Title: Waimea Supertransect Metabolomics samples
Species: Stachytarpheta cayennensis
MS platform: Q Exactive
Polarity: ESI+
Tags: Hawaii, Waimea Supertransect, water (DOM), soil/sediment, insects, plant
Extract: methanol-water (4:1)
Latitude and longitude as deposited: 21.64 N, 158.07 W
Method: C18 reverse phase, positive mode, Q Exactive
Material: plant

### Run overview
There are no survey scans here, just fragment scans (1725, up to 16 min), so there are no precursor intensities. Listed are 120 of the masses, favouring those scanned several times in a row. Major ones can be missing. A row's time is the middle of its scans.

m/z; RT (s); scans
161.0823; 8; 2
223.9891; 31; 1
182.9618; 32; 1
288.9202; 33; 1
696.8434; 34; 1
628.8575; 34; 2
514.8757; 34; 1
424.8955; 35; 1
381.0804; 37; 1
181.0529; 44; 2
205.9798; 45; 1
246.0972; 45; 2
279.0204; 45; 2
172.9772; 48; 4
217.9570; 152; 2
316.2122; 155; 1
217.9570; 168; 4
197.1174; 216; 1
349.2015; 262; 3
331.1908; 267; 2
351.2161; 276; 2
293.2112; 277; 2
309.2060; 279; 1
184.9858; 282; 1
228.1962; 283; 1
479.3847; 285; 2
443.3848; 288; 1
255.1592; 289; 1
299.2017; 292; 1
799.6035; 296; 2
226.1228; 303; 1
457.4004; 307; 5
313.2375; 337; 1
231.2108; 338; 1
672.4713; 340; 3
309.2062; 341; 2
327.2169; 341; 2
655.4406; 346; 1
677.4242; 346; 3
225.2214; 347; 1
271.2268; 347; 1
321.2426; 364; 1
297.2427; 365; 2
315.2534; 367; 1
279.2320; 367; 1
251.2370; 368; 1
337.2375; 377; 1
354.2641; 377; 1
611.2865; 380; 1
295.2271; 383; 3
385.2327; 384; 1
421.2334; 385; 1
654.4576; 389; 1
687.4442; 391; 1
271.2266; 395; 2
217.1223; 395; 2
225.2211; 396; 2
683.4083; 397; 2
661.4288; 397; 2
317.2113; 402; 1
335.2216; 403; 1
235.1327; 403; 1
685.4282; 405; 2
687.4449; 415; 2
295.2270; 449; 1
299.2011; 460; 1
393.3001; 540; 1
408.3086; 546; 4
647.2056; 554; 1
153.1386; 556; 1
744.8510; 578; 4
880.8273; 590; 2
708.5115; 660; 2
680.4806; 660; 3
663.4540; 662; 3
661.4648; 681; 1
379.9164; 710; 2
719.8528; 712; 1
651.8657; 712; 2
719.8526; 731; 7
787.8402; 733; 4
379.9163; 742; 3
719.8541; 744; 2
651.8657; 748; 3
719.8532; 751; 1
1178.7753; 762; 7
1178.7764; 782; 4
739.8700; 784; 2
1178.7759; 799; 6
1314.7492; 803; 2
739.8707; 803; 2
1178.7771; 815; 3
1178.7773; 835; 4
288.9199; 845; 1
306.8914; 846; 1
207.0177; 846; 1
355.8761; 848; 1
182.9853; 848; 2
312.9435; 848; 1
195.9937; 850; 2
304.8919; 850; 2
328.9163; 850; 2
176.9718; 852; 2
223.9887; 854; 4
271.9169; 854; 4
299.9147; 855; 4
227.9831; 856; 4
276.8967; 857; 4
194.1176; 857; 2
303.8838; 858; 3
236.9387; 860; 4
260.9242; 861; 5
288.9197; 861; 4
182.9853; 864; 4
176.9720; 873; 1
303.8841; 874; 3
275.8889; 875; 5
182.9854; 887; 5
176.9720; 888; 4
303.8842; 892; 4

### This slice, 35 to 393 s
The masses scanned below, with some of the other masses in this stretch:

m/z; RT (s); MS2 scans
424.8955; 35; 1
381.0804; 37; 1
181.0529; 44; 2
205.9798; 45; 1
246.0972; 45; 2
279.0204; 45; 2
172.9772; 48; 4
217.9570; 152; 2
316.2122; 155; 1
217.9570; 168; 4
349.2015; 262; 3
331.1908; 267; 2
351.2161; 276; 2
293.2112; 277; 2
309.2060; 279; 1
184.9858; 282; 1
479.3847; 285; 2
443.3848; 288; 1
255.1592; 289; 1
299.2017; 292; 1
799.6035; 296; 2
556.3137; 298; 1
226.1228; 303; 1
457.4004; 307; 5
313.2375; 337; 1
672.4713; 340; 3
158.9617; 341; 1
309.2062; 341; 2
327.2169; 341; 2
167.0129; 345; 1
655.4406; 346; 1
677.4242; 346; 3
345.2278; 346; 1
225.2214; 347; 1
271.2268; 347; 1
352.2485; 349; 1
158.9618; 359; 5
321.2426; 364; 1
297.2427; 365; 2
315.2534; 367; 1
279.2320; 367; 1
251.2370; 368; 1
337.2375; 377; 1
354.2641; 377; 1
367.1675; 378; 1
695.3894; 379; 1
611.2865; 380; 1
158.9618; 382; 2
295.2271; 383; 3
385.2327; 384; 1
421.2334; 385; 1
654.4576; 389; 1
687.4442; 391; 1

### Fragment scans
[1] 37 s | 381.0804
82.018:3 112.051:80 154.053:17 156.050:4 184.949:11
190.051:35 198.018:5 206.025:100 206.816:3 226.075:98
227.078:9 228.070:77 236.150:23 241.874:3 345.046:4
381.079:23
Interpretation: Candidate ion formulas, none certain: C11H18N4O9P+ 0.10.

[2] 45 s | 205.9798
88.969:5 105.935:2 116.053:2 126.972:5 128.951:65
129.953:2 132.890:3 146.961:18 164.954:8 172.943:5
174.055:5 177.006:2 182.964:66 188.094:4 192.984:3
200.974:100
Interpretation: Likely inorganic or metal-containing ion. Estimated probability 0.80.

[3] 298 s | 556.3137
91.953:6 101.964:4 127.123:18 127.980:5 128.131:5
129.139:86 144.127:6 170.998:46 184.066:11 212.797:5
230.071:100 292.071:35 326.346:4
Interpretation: Not annotated.

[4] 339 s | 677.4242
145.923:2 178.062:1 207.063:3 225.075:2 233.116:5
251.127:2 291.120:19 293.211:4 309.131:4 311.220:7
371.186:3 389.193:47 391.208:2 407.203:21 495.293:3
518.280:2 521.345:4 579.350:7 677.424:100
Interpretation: Candidate ion formulas, none certain: C36H62NaO10+ 0.19.

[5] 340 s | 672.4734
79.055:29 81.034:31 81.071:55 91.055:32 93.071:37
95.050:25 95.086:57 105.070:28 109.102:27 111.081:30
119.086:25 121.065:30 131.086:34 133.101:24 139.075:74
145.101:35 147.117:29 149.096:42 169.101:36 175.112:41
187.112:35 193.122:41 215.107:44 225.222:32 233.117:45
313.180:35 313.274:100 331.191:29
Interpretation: Unassigned.

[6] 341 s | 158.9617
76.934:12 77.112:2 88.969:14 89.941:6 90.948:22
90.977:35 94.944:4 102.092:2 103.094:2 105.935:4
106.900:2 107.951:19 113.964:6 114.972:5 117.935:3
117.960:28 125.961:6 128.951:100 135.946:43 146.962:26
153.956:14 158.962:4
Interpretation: Likely salt cluster ion. Estimated probability 0.80.

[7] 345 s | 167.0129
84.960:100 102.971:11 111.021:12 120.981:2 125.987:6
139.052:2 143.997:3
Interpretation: Likely inorganic or metal-containing ion. Estimated probability 0.80.

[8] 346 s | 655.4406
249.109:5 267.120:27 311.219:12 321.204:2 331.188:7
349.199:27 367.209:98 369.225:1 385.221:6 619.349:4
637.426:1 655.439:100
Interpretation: Candidate ion formulas, none certain: C34H64NaO10+ 0.13.

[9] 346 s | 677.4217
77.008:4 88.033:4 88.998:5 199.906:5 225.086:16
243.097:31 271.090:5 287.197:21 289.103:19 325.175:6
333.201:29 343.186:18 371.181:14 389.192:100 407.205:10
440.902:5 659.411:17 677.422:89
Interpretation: Tentative composition C36H62NaO10+. This scan alone may not settle the call.

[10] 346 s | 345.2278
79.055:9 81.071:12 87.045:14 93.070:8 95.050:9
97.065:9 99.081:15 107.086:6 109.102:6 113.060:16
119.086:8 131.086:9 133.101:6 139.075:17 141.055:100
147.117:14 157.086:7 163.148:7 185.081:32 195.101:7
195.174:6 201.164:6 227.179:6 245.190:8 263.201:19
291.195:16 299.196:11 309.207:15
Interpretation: Tentative composition C18H33O6+. This ion alone may not settle the call. Estimated probability 0.84.
Peak formulas, by exact mass:
- m/z 309.207 C18H29O4+ (loss of 2 H2O)
- m/z 291.195 C18H27O3+ (loss of 3 H2O)
- m/z 263.201 C17H27O2+
- m/z 245.190 C17H25O+
- m/z 227.179 C17H23+
- m/z 201.164 C15H21+
- m/z 195.174 C13H23O+
- m/z 185.081 C9H13O4+
- m/z 163.148 C12H19+
- m/z 157.086 C8H13O3+
- m/z 147.117 C11H15+
- m/z 141.055 C7H9O3+
- m/z 139.075 C8H11O2+
- m/z 133.101 C10H13+
- m/z 131.086 C10H11+
- m/z 119.086 C9H11+
- m/z 113.060 C6H9O2+
- m/z 109.102 C8H13+
- m/z 107.086 C8H11+
- m/z 99.081 C6H11O+
- m/z 97.065 C6H9O+
- m/z 95.050 C6H7O+
- m/z 93.070 C7H9+
- m/z 87.045 C4H7O2+
- m/z 81.071 C6H9+
- m/z 79.055 C6H7+

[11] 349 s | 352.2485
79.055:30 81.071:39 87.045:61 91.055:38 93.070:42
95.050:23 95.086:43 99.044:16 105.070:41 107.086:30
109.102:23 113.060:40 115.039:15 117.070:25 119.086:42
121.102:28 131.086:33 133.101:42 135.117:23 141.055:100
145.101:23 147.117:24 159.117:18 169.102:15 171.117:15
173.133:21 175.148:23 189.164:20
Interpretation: Ion C20H34NO4+, likely [M+NH4]+ of C20H30O4; structure open. Estimated probability 0.77.
Peak formulas, by exact mass:
- m/z 189.164 C14H21+
- m/z 175.148 C13H19+
- m/z 173.133 C13H17+
- m/z 171.117 C13H15+
- m/z 169.102 C13H13+
- m/z 159.117 C12H15+
- m/z 147.117 C11H15+
- m/z 145.101 C11H13+
- m/z 141.055 C7H9O3+
- m/z 135.117 C10H15+
- m/z 133.101 C10H13+
- m/z 131.086 C10H11+
- m/z 121.102 C9H13+
- m/z 119.086 C9H11+
- m/z 117.070 C9H9+
- m/z 115.039 C5H7O3+
- m/z 113.060 C6H9O2+
- m/z 109.102 C8H13+
- m/z 107.086 C8H11+
- m/z 105.070 C8H9+
- m/z 99.044 C5H7O2+
- m/z 95.086 C7H11+
- m/z 95.050 C6H7O+
- m/z 93.070 C7H9+
- m/z 91.055 C7H7+
- m/z 87.045 C4H7O2+
- m/z 81.071 C6H9+
- m/z 79.055 C6H7+

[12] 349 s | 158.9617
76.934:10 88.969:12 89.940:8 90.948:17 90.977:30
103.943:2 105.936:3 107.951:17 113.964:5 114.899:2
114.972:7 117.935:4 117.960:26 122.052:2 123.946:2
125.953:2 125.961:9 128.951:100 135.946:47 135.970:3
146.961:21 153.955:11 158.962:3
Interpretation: Likely salt cluster ion. Estimated probability 0.80.

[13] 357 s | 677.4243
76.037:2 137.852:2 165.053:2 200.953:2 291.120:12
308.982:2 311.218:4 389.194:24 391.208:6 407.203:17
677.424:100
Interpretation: Ion C36H62NaO10+, likely [M+Na]+ of C36H62O10; structure open. Estimated probability 0.81.
Peak formulas, by exact mass:
- m/z 677.424 precursor
- m/z 407.203 C20H32NaO7+
- m/z 391.208 C20H32NaO6+
- m/z 389.194 C20H30NaO6+
- m/z 291.120 C14H20NaO5+
- m/z 165.053 C7H10NaO3+

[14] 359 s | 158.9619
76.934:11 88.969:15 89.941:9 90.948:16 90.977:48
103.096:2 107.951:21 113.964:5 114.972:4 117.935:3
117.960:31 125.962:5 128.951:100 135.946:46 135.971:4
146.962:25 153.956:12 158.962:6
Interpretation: Likely salt cluster ion. Estimated probability 0.80.

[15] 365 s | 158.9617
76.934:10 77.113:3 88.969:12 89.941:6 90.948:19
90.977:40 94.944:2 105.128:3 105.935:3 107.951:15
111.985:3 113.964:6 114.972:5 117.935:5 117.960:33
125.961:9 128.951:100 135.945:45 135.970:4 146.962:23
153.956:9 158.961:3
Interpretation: Likely salt cluster ion. Estimated probability 0.80.

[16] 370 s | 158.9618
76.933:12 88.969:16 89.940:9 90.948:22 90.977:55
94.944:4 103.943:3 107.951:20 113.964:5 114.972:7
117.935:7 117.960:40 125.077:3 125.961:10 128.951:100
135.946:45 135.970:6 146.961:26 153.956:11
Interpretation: Likely salt cluster ion. Estimated probability 0.80.

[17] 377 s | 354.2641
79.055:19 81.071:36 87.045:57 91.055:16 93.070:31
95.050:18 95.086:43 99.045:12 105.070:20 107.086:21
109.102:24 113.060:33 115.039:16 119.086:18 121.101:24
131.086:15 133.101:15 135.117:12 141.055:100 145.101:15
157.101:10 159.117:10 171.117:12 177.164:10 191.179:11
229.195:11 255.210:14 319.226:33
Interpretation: Ion C20H36NO4+, likely [M+NH4]+ of C20H32O4; structure open. Estimated probability 0.89.
Peak formulas, by exact mass:
- m/z 319.226 C20H31O3+ (loss of H2O + NH3)
- m/z 255.210 C19H27+
- m/z 229.195 C17H25+
- m/z 191.179 C14H23+
- m/z 177.164 C13H21+
- m/z 171.117 C13H15+
- m/z 159.117 C12H15+
- m/z 157.101 C12H13+
- m/z 145.101 C11H13+
- m/z 141.055 C7H9O3+
- m/z 135.117 C10H15+
- m/z 133.101 C10H13+
- m/z 131.086 C10H11+
- m/z 121.101 C9H13+
- m/z 119.086 C9H11+
- m/z 115.039 C5H7O3+
- m/z 113.060 C6H9O2+
- m/z 109.102 C8H13+
- m/z 107.086 C8H11+
- m/z 105.070 C8H9+
- m/z 99.045 C5H7O2+
- m/z 95.086 C7H11+
- m/z 95.050 C6H7O+
- m/z 93.070 C7H9+
- m/z 91.055 C7H7+
- m/z 87.045 C4H7O2+
- m/z 81.071 C6H9+
- m/z 79.055 C6H7+

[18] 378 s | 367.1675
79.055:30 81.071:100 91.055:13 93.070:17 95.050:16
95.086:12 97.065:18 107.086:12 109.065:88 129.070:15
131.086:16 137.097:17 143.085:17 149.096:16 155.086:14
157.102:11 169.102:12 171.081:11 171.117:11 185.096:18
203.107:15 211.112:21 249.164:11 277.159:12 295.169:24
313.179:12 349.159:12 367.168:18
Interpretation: Mass differences fit H2O to 349.159. Candidate ion formulas, none certain: C26H23O2+ 0.61. Under C26H23O2+: fragments: 349.159 C26H21O+, 211.112 C15H15O+, 203.107 C13H15O2+, 185.096 C13H13O+, 171.117 C13H15+, 171.081 C12H11O+, 169.102 C13H13+, 157.102 C12H13+, 155.086 C12H11+, 149.096 C10H13O+, 143.085 C11H11+, 137.097 C9H13O+, 131.086 C10H11+, 129.070 C10H9+, 109.065 C7H9O+, 107.086 C8H11+, 97.065 C6H9O+, 95.086 C7H11+, 95.050 C6H7O+, 93.070 C7H9+, 91.055 C7H7+, 81.071 C6H9+, 79.055 C6H7+.

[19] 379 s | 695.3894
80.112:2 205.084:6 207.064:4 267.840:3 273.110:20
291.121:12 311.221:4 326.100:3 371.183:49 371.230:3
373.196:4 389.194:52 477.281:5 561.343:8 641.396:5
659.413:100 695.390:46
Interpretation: Tentative composition C35H58NaO12+. The selected precursor is its M+2 isotope peak. Estimated probability 0.52.

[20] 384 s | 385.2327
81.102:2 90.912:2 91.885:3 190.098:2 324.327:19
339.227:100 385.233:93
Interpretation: Mass differences fit CH2O2 to 339.227. Candidate ion formulas, none certain: C19H33N2O6+ 0.53. The first would be C19H32N2O6 as [M+H]+.

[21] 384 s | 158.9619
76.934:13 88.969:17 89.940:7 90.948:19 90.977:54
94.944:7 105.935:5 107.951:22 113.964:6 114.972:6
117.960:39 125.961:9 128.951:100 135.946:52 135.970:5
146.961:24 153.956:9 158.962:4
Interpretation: Likely salt cluster ion. Estimated probability 0.80.

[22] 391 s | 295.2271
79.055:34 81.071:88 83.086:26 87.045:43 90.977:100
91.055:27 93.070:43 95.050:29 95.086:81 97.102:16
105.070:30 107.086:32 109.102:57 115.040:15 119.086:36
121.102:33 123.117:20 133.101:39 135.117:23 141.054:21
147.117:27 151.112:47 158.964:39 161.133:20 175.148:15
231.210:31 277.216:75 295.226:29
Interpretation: Ion C18H31O3+, likely [M+H]+ of C18H30O3; structure open. Estimated probability 0.79.
Peak formulas, by exact mass:
- m/z 295.226 precursor
- m/z 277.216 C18H29O2+ (loss of H2O)
- m/z 231.210 C17H27+ (loss of CH2O2 + H2O)
- m/z 175.148 C13H19+
- m/z 161.133 C12H17+
- m/z 151.112 C10H15O+
- m/z 147.117 C11H15+
- m/z 141.054 C7H9O3+
- m/z 135.117 C10H15+
- m/z 133.101 C10H13+
- m/z 123.117 C9H15+
- m/z 121.102 C9H13+
- m/z 119.086 C9H11+
- m/z 115.040 C5H7O3+
- m/z 109.102 C8H13+
- m/z 107.086 C8H11+
- m/z 105.070 C8H9+
- m/z 97.102 C7H13+
- m/z 95.086 C7H11+
- m/z 95.050 C6H7O+
- m/z 93.070 C7H9+
- m/z 91.055 C7H7+
- m/z 87.045 C4H7O2+
- m/z 83.086 C6H11+
- m/z 81.071 C6H9+
- m/z 79.055 C6H7+

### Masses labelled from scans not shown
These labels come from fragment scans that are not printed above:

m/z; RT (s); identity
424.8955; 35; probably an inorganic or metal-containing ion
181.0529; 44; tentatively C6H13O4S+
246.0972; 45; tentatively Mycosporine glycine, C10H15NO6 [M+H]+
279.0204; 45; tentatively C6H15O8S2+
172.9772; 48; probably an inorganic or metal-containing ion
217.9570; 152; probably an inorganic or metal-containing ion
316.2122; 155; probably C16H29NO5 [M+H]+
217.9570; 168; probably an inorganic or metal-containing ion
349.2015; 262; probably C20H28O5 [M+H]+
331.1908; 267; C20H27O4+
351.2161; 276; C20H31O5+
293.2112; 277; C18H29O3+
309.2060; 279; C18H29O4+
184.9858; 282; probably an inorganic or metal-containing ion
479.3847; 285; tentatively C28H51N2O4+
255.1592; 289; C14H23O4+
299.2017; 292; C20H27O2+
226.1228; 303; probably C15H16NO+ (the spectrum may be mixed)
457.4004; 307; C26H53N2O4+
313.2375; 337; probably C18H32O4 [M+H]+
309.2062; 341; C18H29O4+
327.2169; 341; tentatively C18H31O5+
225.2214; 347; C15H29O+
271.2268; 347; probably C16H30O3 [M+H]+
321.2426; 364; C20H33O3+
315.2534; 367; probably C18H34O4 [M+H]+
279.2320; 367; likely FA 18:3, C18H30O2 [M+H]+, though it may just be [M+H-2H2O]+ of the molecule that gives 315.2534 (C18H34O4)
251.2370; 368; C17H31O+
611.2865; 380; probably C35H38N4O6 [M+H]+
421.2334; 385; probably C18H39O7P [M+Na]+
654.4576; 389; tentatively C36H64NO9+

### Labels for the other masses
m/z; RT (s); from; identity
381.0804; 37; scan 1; unlabelled
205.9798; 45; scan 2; probably an inorganic or metal-containing ion
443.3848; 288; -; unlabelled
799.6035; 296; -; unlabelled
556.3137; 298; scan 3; unlabelled
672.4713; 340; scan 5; unlabelled
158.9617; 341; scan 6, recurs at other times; probably a salt cluster ion (perhaps background, or a peak's tail)
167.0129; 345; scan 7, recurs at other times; probably an inorganic or metal-containing ion (perhaps background, or a peak's tail)
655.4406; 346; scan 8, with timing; probably [M+H]+ of the molecule that gives 677.4242 (C36H62O10)
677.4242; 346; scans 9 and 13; probably C36H62O10 [M+Na]+
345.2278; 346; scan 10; tentatively C18H33O6+
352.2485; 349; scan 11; probably C20H30O4 [M+NH4]+
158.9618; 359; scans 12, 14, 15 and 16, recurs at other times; probably a salt cluster ion (perhaps background, or a peak's tail)
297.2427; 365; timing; probably [M+H-H2O]+ of the molecule that gives 315.2534 (C18H34O4)
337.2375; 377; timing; probably [M+H]+ of the molecule that gives 354.2641 (C20H32O4)
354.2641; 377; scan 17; probably C20H32O4 [M+NH4]+
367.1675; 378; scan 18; unlabelled
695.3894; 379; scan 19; perhaps an isotope peak of C35H58NaO12+
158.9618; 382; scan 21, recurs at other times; probably a salt cluster ion (perhaps background, or a peak's tail)
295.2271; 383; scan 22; probably C18H30O3 [M+H]+
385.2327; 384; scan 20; unlabelled
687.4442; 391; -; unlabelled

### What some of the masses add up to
- At 346 s, 2 masses probably come from one molecule, C36H62O10: 677.4242 [M+Na]+ and 655.4406 [M+H]+.
- At 367 s, 2 masses probably come from one molecule, C18H34O4: 315.2534 [M+H]+ and 297.2427 [M+H-H2O]+.
- At 377 s, 2 masses probably come from one molecule, C20H32O4: 354.2641 [M+NH4]+ and 337.2375 [M+H]+.